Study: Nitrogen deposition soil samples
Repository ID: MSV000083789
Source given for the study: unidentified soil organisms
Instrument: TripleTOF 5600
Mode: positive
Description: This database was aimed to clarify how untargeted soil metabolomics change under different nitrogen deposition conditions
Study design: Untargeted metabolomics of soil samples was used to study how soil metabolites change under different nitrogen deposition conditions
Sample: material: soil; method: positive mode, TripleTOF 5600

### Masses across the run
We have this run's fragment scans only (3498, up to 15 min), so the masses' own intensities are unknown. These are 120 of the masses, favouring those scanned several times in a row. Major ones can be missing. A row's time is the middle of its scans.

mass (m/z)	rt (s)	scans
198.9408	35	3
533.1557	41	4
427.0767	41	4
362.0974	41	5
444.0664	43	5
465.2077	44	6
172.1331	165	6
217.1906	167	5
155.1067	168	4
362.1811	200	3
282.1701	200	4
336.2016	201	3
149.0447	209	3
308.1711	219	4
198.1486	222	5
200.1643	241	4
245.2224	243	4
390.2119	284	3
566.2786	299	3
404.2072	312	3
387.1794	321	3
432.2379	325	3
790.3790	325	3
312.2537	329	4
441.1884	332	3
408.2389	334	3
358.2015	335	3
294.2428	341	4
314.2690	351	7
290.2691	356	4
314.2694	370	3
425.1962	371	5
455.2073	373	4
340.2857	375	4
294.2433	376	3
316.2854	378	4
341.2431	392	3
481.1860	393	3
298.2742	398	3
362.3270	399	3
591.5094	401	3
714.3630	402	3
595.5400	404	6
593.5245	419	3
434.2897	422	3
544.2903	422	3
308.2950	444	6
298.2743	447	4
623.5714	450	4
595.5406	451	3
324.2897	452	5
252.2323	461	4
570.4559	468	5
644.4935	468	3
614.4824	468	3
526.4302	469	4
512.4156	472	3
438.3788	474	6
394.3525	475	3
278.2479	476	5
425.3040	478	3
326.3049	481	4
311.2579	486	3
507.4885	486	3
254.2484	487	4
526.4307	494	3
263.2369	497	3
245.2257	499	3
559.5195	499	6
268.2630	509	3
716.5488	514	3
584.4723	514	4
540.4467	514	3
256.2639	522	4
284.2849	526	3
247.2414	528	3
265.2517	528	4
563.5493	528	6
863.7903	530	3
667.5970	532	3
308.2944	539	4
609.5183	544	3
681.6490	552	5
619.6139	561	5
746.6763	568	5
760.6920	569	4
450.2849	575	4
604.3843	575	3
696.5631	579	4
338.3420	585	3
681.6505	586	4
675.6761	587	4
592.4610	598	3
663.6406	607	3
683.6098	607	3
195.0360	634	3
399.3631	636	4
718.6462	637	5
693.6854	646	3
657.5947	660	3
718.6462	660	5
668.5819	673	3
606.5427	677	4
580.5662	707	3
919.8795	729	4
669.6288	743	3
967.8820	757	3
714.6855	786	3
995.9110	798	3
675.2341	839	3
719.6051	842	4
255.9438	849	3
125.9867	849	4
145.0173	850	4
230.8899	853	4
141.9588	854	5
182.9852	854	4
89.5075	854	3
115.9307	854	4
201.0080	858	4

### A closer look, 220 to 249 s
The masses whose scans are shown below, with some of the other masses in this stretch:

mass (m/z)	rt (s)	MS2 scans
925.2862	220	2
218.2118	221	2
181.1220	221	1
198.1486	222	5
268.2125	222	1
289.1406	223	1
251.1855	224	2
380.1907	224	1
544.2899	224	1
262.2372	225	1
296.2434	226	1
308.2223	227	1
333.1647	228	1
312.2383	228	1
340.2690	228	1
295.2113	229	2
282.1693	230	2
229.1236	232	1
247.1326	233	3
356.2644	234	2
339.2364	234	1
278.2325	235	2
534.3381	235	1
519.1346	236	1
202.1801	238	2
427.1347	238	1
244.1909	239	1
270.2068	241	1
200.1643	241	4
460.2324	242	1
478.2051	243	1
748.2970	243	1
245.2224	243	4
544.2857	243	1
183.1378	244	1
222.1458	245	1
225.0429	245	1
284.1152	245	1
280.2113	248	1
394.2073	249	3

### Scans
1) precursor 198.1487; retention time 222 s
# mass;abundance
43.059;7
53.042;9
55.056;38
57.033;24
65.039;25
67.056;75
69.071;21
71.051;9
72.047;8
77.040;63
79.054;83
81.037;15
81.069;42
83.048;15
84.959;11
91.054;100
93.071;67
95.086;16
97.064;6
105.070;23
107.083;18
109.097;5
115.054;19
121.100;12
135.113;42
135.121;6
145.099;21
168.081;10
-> Composition C11H20NO2+; not identified further. (p = 1.00).
Assigned peaks:
- 121.100 C9H13+ loss of C2H7NO2
- 105.070 C8H9+
- 97.064 C6H9O+
- 95.086 C7H11+
- 93.071 C7H9+
- 91.054 C7H7+
- 83.048 C5H7O+
- 81.069 C6H9+
- 79.054 C6H7+
- 69.071 C5H9+
- 65.039 C5H5+
- 57.033 C3H5O+

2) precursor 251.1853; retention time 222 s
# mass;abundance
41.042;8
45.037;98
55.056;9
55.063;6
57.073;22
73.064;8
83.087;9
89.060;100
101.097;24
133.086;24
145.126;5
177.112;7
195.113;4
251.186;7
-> [M+H]+ of C12H26O5; a weak lead is Tetraethyleneglycol monobutyl ether, CCCCOCCOCCOCCOCCO or something close to it. (p = 0.51). Class: Organooxygen compounds.
Assigned peaks:
- 251.186 precursor
- 177.112 C8H17O4+ loss of C4H10O
- 133.086 C6H13O3+
- 101.097 C6H13O+
- 89.060 C4H9O2+
- 73.064 C4H9O+
- 55.056 C4H7+
Possible structures for C12H26O5 [M+H]+ (probability):
- Tetraethyleneglycol monobutyl ether, CCCCOCCOCCOCCOCCO (0.35)
- other (0.65)

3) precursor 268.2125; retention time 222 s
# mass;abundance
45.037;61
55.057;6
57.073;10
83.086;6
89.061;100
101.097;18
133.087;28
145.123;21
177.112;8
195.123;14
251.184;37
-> Comes out with scan 2, and together they fit one molecule, C12H26O5, as [M+H]+ there and [M+NH4]+ here. Likely Tetraethyleneglycol monobutyl ether, CCCCOCCOCCOCCOCCO (C12H26O5, [M+NH4]+). (p = 0.89). Class: Organooxygen compounds.
Assigned peaks:
- 251.184 C12H27O5+ loss of NH3
- 195.123 C8H19O5+ loss of C4H11N
- 145.123 C8H17O2+
- 133.087 C6H13O3+
- 101.097 C6H13O+
- 89.061 C4H9O2+
- 83.086 C6H11+
Possible structures for C12H26O5 [M+NH4]+ (probability):
- Tetraethyleneglycol monobutyl ether, CCCCOCCOCCOCCOCCO (0.89)
- other (0.11)

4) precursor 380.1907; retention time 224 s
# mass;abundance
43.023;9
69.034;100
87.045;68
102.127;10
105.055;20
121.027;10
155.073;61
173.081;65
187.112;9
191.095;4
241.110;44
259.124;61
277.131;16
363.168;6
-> Composition C16H30NO9+; not identified further. (p = 1.00). Class: Carboxylic acids and derivatives.
Assigned peaks:
- 363.168 C16H27O9+ loss of NH3
- 187.112 C13H15O+
- 173.081 C8H13O4+
- 105.055 C4H9O3+
- 87.045 C4H7O2+
- 69.034 C4H5O+

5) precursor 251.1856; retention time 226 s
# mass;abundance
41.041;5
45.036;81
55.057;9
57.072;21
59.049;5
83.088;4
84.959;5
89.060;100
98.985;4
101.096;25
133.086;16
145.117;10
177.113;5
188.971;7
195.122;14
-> Comes out with scan 3, and the two masses fit one molecule, C12H26O5, as [M+NH4]+ there and [M+H]+ here. [M+H]+ of C12H26O5; a weak lead is Tetraethyleneglycol monobutyl ether, CCCCOCCOCCOCCOCCO or something close to it. (p = 0.58). Class: Organooxygen compounds.
Assigned peaks:
- 195.122 C8H19O5+ loss of C4H8
- 177.113 C8H17O4+ loss of C4H10O
- 133.086 C6H13O3+
- 101.096 C6H13O+
- 89.060 C4H9O2+
- 59.049 C3H7O+
Possible structures for C12H26O5 [M+H]+ (probability):
- Tetraethyleneglycol monobutyl ether, CCCCOCCOCCOCCOCCO (0.36)
- other (0.64)

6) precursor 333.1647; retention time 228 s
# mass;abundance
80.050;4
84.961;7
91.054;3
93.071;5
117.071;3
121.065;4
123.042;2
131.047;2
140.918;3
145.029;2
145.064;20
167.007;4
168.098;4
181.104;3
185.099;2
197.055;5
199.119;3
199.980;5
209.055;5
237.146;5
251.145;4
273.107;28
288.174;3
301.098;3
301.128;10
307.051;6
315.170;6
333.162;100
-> Low-mass fragments fit 117.071 C9H9+, 93.071 C7H9+, 80.050 C5H6N+.

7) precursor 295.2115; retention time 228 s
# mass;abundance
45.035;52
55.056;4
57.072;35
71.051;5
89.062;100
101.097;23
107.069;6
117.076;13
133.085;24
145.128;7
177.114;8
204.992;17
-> Composition C14H31O6+; not identified further. This scan alone may not settle the call. Some main peaks are unassigned, so the spectrum may be mixed.

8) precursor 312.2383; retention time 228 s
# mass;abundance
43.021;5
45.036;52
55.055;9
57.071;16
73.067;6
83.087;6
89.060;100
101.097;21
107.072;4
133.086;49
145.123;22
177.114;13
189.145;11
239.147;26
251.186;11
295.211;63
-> Ion C14H34NO6+, likely [M+NH4]+ of C14H30O6; structure open. (p = 0.93). Class: Organooxygen compounds.
Assigned peaks:
- 295.211 C14H31O6+ loss of NH3
- 251.186 C12H27O5+ loss of C2H7NO
- 239.147 C10H23O6+ loss of C4H11N
- 145.123 C8H17O2+
- 133.086 C6H13O3+
- 107.072 C4H11O3+
- 101.097 C6H13O+
- 89.060 C4H9O2+
- 83.087 C6H11+
- 57.071 C4H9+
- 55.055 C4H7+
Possible structures for C14H30O6 [M+NH4]+ (probability):
- 2-[2-[2-[2-(2-butoxyethoxy)ethoxy]ethoxy]ethoxy]ethanol, CCCCOCCOCCOCCOCCOCCO (0.46)
- other (0.54)

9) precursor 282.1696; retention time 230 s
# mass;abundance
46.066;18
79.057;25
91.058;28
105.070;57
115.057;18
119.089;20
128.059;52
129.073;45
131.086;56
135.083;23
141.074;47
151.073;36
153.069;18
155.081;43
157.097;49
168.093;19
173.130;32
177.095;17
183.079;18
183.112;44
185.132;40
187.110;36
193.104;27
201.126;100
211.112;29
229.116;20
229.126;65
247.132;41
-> Ion C15H24NO4+, likely [M+NH4]+ of C15H20O4; structure open. Some main peaks are unassigned, so the spectrum may be mixed.

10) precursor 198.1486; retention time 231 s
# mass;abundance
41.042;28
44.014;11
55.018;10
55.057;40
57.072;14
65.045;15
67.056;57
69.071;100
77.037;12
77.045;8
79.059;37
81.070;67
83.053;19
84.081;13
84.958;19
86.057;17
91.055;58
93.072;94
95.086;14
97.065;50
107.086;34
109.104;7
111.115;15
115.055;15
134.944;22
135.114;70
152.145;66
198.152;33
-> Composition C11H20NO2+; not identified further. This scan alone may not settle the call. (p = 0.97).
Assigned peaks:
- 152.145 C10H18N+ loss of CH2O2
- 107.086 C8H11+ loss of C3H9NO2
- 97.065 C6H9O+
- 95.086 C7H11+
- 91.055 C7H7+
- 84.081 C5H10N+
- 81.070 C6H9+
- 69.071 C5H9+
- 67.056 C5H7+
- 55.018 C3H3O+
- 44.014 CH2NO+
Possible structures for C11H19NO2 [M+H]+ (probability):
- azacyclododecane-2,12-dione, O=C1CCCCCCCCCC(=O)N1 (0.12)
- other (0.88)

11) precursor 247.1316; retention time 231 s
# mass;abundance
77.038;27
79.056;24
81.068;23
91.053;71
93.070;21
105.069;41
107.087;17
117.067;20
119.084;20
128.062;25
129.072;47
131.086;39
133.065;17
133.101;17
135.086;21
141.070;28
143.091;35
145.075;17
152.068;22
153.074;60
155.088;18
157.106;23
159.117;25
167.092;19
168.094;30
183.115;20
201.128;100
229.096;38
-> Comes out with scan 9, and together they fit one molecule, C15H20O4, as [M+NH4]+ there and [M+H-H2O]+ here. That would make the ion C15H19O3+.

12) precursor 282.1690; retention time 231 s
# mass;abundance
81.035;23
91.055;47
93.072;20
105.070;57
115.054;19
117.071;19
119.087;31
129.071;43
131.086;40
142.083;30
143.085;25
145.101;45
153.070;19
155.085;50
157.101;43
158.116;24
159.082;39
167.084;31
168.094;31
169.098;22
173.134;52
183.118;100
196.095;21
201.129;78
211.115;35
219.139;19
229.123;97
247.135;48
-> Ion C15H24NO4+, likely [M+NH4]+ of C15H20O4; structure open. (p = 0.93). Class: Prenol lipids.
Assigned peaks:
- 247.135 C15H19O3+ loss of H2O + NH3
- 229.123 C15H17O2+ loss of 2 H2O + NH3
- 219.139 C14H19O2+ loss of CH5NO2
- 201.129 C14H17O+
- 183.118 C14H15+
- 173.134 C13H17+
- 167.084 C13H11+
- 157.101 C12H13+
- 155.085 C12H11+
- 153.070 C12H9+
- 145.101 C11H13+
- 143.085 C11H11+
- 131.086 C10H11+
- 129.071 C10H9+
- 119.087 C9H11+
- 117.071 C9H9+
- 115.054 C9H7+
- 105.070 C8H9+
- 91.055 C7H7+

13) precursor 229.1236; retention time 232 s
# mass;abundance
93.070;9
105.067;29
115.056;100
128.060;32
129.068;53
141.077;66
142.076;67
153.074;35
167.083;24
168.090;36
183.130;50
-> Ion formula probably C15H17O2+.

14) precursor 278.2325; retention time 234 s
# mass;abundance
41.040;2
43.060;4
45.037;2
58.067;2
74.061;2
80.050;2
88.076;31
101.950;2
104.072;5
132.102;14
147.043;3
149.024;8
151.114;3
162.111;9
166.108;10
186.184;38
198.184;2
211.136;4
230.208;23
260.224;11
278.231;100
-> Ion C14H32NO4+, likely [M+H]+ of C14H31NO4; structure open. (p = 0.88). Class: Organonitrogen compounds.
Assigned peaks:
- 278.231 precursor
- 260.224 C14H30NO3+ loss of H2O
- 198.184 C12H24NO+
- 186.184 C11H24NO+ loss of C3H8O3
- 166.108 C6H16NO4+
- 162.111 C7H16NO3+
- 132.102 C6H14NO2+
- 104.072 C4H10NO2+
- 88.076 C4H10NO+
- 80.050 C5H6N+
- 74.061 C3H8NO+
- 41.040 C3H5+
Possible structures for C14H31NO4 [M+H]+ (probability):
- CCCCCCCC[N+]([O-])(CCO)CCOCCO (in silico) (0.18)
- 3-[2,3-dihydroxypropyl(octyl)amino]propane-1,2-diol, CCCCCCCCN(CC(O)CO)CC(O)CO (0.04)
- other (0.78)

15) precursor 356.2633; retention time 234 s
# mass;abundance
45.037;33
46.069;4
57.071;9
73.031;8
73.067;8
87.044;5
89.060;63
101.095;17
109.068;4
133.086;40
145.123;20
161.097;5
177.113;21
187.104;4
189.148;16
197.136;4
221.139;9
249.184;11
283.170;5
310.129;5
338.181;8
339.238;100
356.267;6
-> Tentatively CCCCOCCOCCOCCOCCOCCOCCO (C16H34O7, [M+NH4]+). (p = 0.66). Class: Organooxygen compounds.
Assigned peaks:
- 356.267 precursor
- 339.238 C16H35O7+ loss of NH3
- 189.148 C10H21O3+
- 177.113 C8H17O4+
- 161.097 C11H13O+
- 145.123 C8H17O2+
- 133.086 C6H13O3+
- 101.095 C6H13O+
- 89.060 C4H9O2+
- 87.044 C4H7O2+
- 57.071 C4H9+
Possible structures for C16H34O7 [M+NH4]+ (probability):
- CCCCOCCOCCOCCOCCOCCOCCO (0.66)
- CC(C)COCCOCCOCCOCCOCCOCCO (0.03)
- other (0.31)

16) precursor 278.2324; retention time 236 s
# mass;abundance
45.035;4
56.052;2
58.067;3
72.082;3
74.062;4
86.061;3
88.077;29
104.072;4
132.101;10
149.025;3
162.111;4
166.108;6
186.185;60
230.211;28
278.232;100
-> Ion C14H32NO4+, likely [M+H]+ of C14H31NO4; structure open. (p = 0.91). Class: Organonitrogen compounds.
Assigned peaks:
- 278.232 precursor
- 230.211 C13H28NO2+ loss of CH4O2
- 186.185 C11H24NO+ loss of C3H8O3
- 166.108 C6H16NO4+
- 162.111 C7H16NO3+
- 132.101 C6H14NO2+
- 104.072 C4H10NO2+
- 88.077 C4H10NO+
- 86.061 C4H8NO+
- 74.062 C3H8NO+
- 72.082 C4H10N+
Possible structures for C14H31NO4 [M+H]+ (probability):
- CCCCCCCC[N+]([O-])(CCO)CCOCCO (in silico) (0.18)
- 3-[2,3-dihydroxypropyl(octyl)amino]propane-1,2-diol, CCCCCCCCN(CC(O)CO)CC(O)CO (0.04)
- other (0.78)

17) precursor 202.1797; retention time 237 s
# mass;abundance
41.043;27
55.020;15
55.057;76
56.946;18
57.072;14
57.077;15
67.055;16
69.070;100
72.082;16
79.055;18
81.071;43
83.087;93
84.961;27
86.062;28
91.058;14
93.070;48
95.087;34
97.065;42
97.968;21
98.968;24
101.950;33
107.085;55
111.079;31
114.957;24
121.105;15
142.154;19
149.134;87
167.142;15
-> Ion C11H24NO2+, likely [M+H]+ of C11H23NO2; structure open. (p = 0.98).
Assigned peaks:
- 167.142 C11H19O+ loss of H2O + NH3
- 149.134 C11H17+ loss of 2 H2O + NH3
- 107.085 C8H11+
- 97.065 C6H9O+
- 95.087 C7H11+
- 93.070 C7H9+
- 83.087 C6H11+
- 81.071 C6H9+
- 79.055 C6H7+
- 72.082 C4H10N+
- 69.070 C5H9+
- 67.055 C5H7+
- 57.072 C4H9+
Possible structures for C11H23NO2 [M+H]+ (probability):
- 11-hydroxyundecanamide, NC(=O)CCCCCCCCCCO (0.37)
- 3-hydroxyundecanamide, CCCCCCCCC(O)CC(N)=O (0.06)
- other (0.57)

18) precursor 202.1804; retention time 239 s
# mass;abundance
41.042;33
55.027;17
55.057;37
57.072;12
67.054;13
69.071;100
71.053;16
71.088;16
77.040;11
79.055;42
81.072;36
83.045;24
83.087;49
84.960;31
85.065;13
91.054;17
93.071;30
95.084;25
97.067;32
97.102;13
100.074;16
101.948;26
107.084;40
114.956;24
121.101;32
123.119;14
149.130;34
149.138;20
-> Low-mass fragments fit 97.102 C7H13+, 83.087 C6H11+, 69.071 C5H9+. Ranked ion formulas (unconfirmed): C11H24NO2+, score 0.30.

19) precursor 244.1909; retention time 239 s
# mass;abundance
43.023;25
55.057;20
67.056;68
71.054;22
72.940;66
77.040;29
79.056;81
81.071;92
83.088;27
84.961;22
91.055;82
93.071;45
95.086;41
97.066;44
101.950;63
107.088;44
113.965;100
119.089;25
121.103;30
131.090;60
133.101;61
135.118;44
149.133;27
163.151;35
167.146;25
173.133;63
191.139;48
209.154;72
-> Composition C13H26NO3+; not identified further.

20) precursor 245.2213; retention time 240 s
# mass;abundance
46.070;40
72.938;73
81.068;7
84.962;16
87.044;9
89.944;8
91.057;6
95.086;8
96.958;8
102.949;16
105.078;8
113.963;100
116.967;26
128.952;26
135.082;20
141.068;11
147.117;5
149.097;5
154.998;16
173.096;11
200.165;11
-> Neutral losses: C2H7N to 200.165. Low-mass fragments fit 87.044 C4H7O2+.

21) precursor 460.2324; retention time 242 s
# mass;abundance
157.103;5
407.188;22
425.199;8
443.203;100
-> Composition C25H34NO7+; not identified further. (p = 0.97).
Assigned peaks:
- 443.203 C25H31O7+ loss of NH3
- 425.199 C25H29O6+ loss of H2O + NH3
- 407.188 C25H27O5+ loss of 2 H2O + NH3

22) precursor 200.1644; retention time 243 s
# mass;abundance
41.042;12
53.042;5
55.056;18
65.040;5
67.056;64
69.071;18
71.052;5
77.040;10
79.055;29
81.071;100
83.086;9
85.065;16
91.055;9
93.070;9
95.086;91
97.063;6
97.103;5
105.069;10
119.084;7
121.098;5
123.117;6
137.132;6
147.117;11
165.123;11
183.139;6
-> Composition C11H22NO2+; not identified further. (p = 0.98).
Assigned peaks:
- 183.139 C11H19O2+ loss of NH3
- 147.117 C11H15+ loss of 2 H2O + NH3
- 137.132 C10H17+ loss of CH5NO2
- 123.117 C9H15+ loss of C2H7NO2
- 119.084 C9H11+
- 105.069 C8H9+
- 97.103 C7H13+
- 95.086 C7H11+
- 93.070 C7H9+
- 91.055 C7H7+
- 85.065 C5H9O+
- 83.086 C6H11+
- 81.071 C6H9+
- 79.055 C6H7+
- 77.040 C6H5+
- 69.071 C5H9+
- 67.056 C5H7+
- 65.040 C5H5+
- 55.056 C4H7+

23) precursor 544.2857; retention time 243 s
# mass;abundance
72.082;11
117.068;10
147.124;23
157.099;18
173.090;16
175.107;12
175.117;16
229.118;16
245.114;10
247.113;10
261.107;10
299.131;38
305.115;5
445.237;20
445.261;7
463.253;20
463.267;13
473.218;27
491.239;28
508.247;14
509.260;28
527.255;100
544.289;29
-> Ranked ion formulas (unconfirmed): C23H39FN7O7+, score 0.51. If C23H39FN7O7+: assigned ions: 491.239 C23H32FN6O5+, 473.218 C19H30FN6O7+, 175.107 C7H15N2O3+, 157.099 C7H13N2O2+, 147.124 C5H15N4O+, 72.082 C4H10N+.

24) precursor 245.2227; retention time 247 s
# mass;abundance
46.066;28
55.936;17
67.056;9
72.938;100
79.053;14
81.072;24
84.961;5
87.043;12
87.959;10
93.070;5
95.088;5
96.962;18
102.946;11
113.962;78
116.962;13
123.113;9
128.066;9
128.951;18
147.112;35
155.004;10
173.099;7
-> Low-mass fragments fit 147.112 C6H15N2O2+, 87.043 C4H7O2+, 46.066 C2H8N+.

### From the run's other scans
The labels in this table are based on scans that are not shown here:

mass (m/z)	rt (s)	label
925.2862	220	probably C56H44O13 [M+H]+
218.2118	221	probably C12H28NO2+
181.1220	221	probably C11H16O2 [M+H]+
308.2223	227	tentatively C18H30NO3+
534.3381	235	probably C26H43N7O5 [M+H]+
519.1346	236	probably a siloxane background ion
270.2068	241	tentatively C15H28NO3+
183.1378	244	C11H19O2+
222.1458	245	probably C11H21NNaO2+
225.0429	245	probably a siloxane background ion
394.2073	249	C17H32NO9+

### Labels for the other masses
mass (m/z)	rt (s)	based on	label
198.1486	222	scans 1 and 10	C11H20NO2+
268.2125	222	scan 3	likely Tetraethyleneglycol monobutyl ether, C12H26O5 [M+NH4]+, usually a lab contaminant
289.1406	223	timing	probably [M+K]+ of the molecule that gives 268.2125 (likely Tetraethyleneglycol monobutyl ether), usually a lab contaminant
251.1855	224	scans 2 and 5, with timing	probably [M+H]+ of the molecule that gives 268.2125 (likely Tetraethyleneglycol monobutyl ether), usually a lab contaminant
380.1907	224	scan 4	C16H30NO9+
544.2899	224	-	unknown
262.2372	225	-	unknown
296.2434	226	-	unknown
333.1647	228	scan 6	unknown
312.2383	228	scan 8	probably C14H30O6 [M+NH4]+
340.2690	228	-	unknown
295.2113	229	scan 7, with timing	probably [M+H]+ of the molecule that gives 312.2383 (C14H30O6)
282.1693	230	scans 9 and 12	probably C15H20O4 [M+NH4]+ (the spectrum may be mixed)
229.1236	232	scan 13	tentatively C15H17O2+
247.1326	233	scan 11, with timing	probably [M+H-H2O]+ of the molecule that gives 282.1693 (C15H20O4)
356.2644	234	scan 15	tentatively CCCCOCCOCCOCCOCCOCCOCCO, C16H34O7 [M+NH4]+, usually a lab contaminant
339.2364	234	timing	probably [M+H]+ of the molecule that gives 356.2644 (tentatively CCCCOCCOCCOCCOCCOCCOCCO), usually a lab contaminant
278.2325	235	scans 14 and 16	probably C14H31NO4 [M+H]+
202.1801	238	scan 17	probably C11H23NO2 [M+H]+
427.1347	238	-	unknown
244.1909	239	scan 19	probably C13H26NO3+
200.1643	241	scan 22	C11H22NO2+
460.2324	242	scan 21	C25H34NO7+
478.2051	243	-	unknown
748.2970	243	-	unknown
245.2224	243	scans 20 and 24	unknown
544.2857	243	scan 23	unknown
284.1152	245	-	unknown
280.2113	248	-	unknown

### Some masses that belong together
- At 222 s, 3 masses probably come from one molecule, likely Tetraethyleneglycol monobutyl ether (C12H26O5), usually a lab contaminant: 268.2125 [M+NH4]+, 251.1855 [M+H]+ and 289.1406 [M+K]+.
- At 228 s, 2 masses probably come from one molecule, C14H30O6: 312.2383 [M+NH4]+ and 295.2113 [M+H]+.
- At 230 s, 2 masses probably come from one molecule, C15H20O4: 282.1693 [M+NH4]+ and 247.1326 [M+H-H2O]+.
- At 234 s, 2 masses probably come from one molecule, tentatively CCCCOCCOCCOCCOCCOCCOCCO (C16H34O7), usually a lab contaminant: 356.2644 [M+NH4]+ and 339.2364 [M+H]+.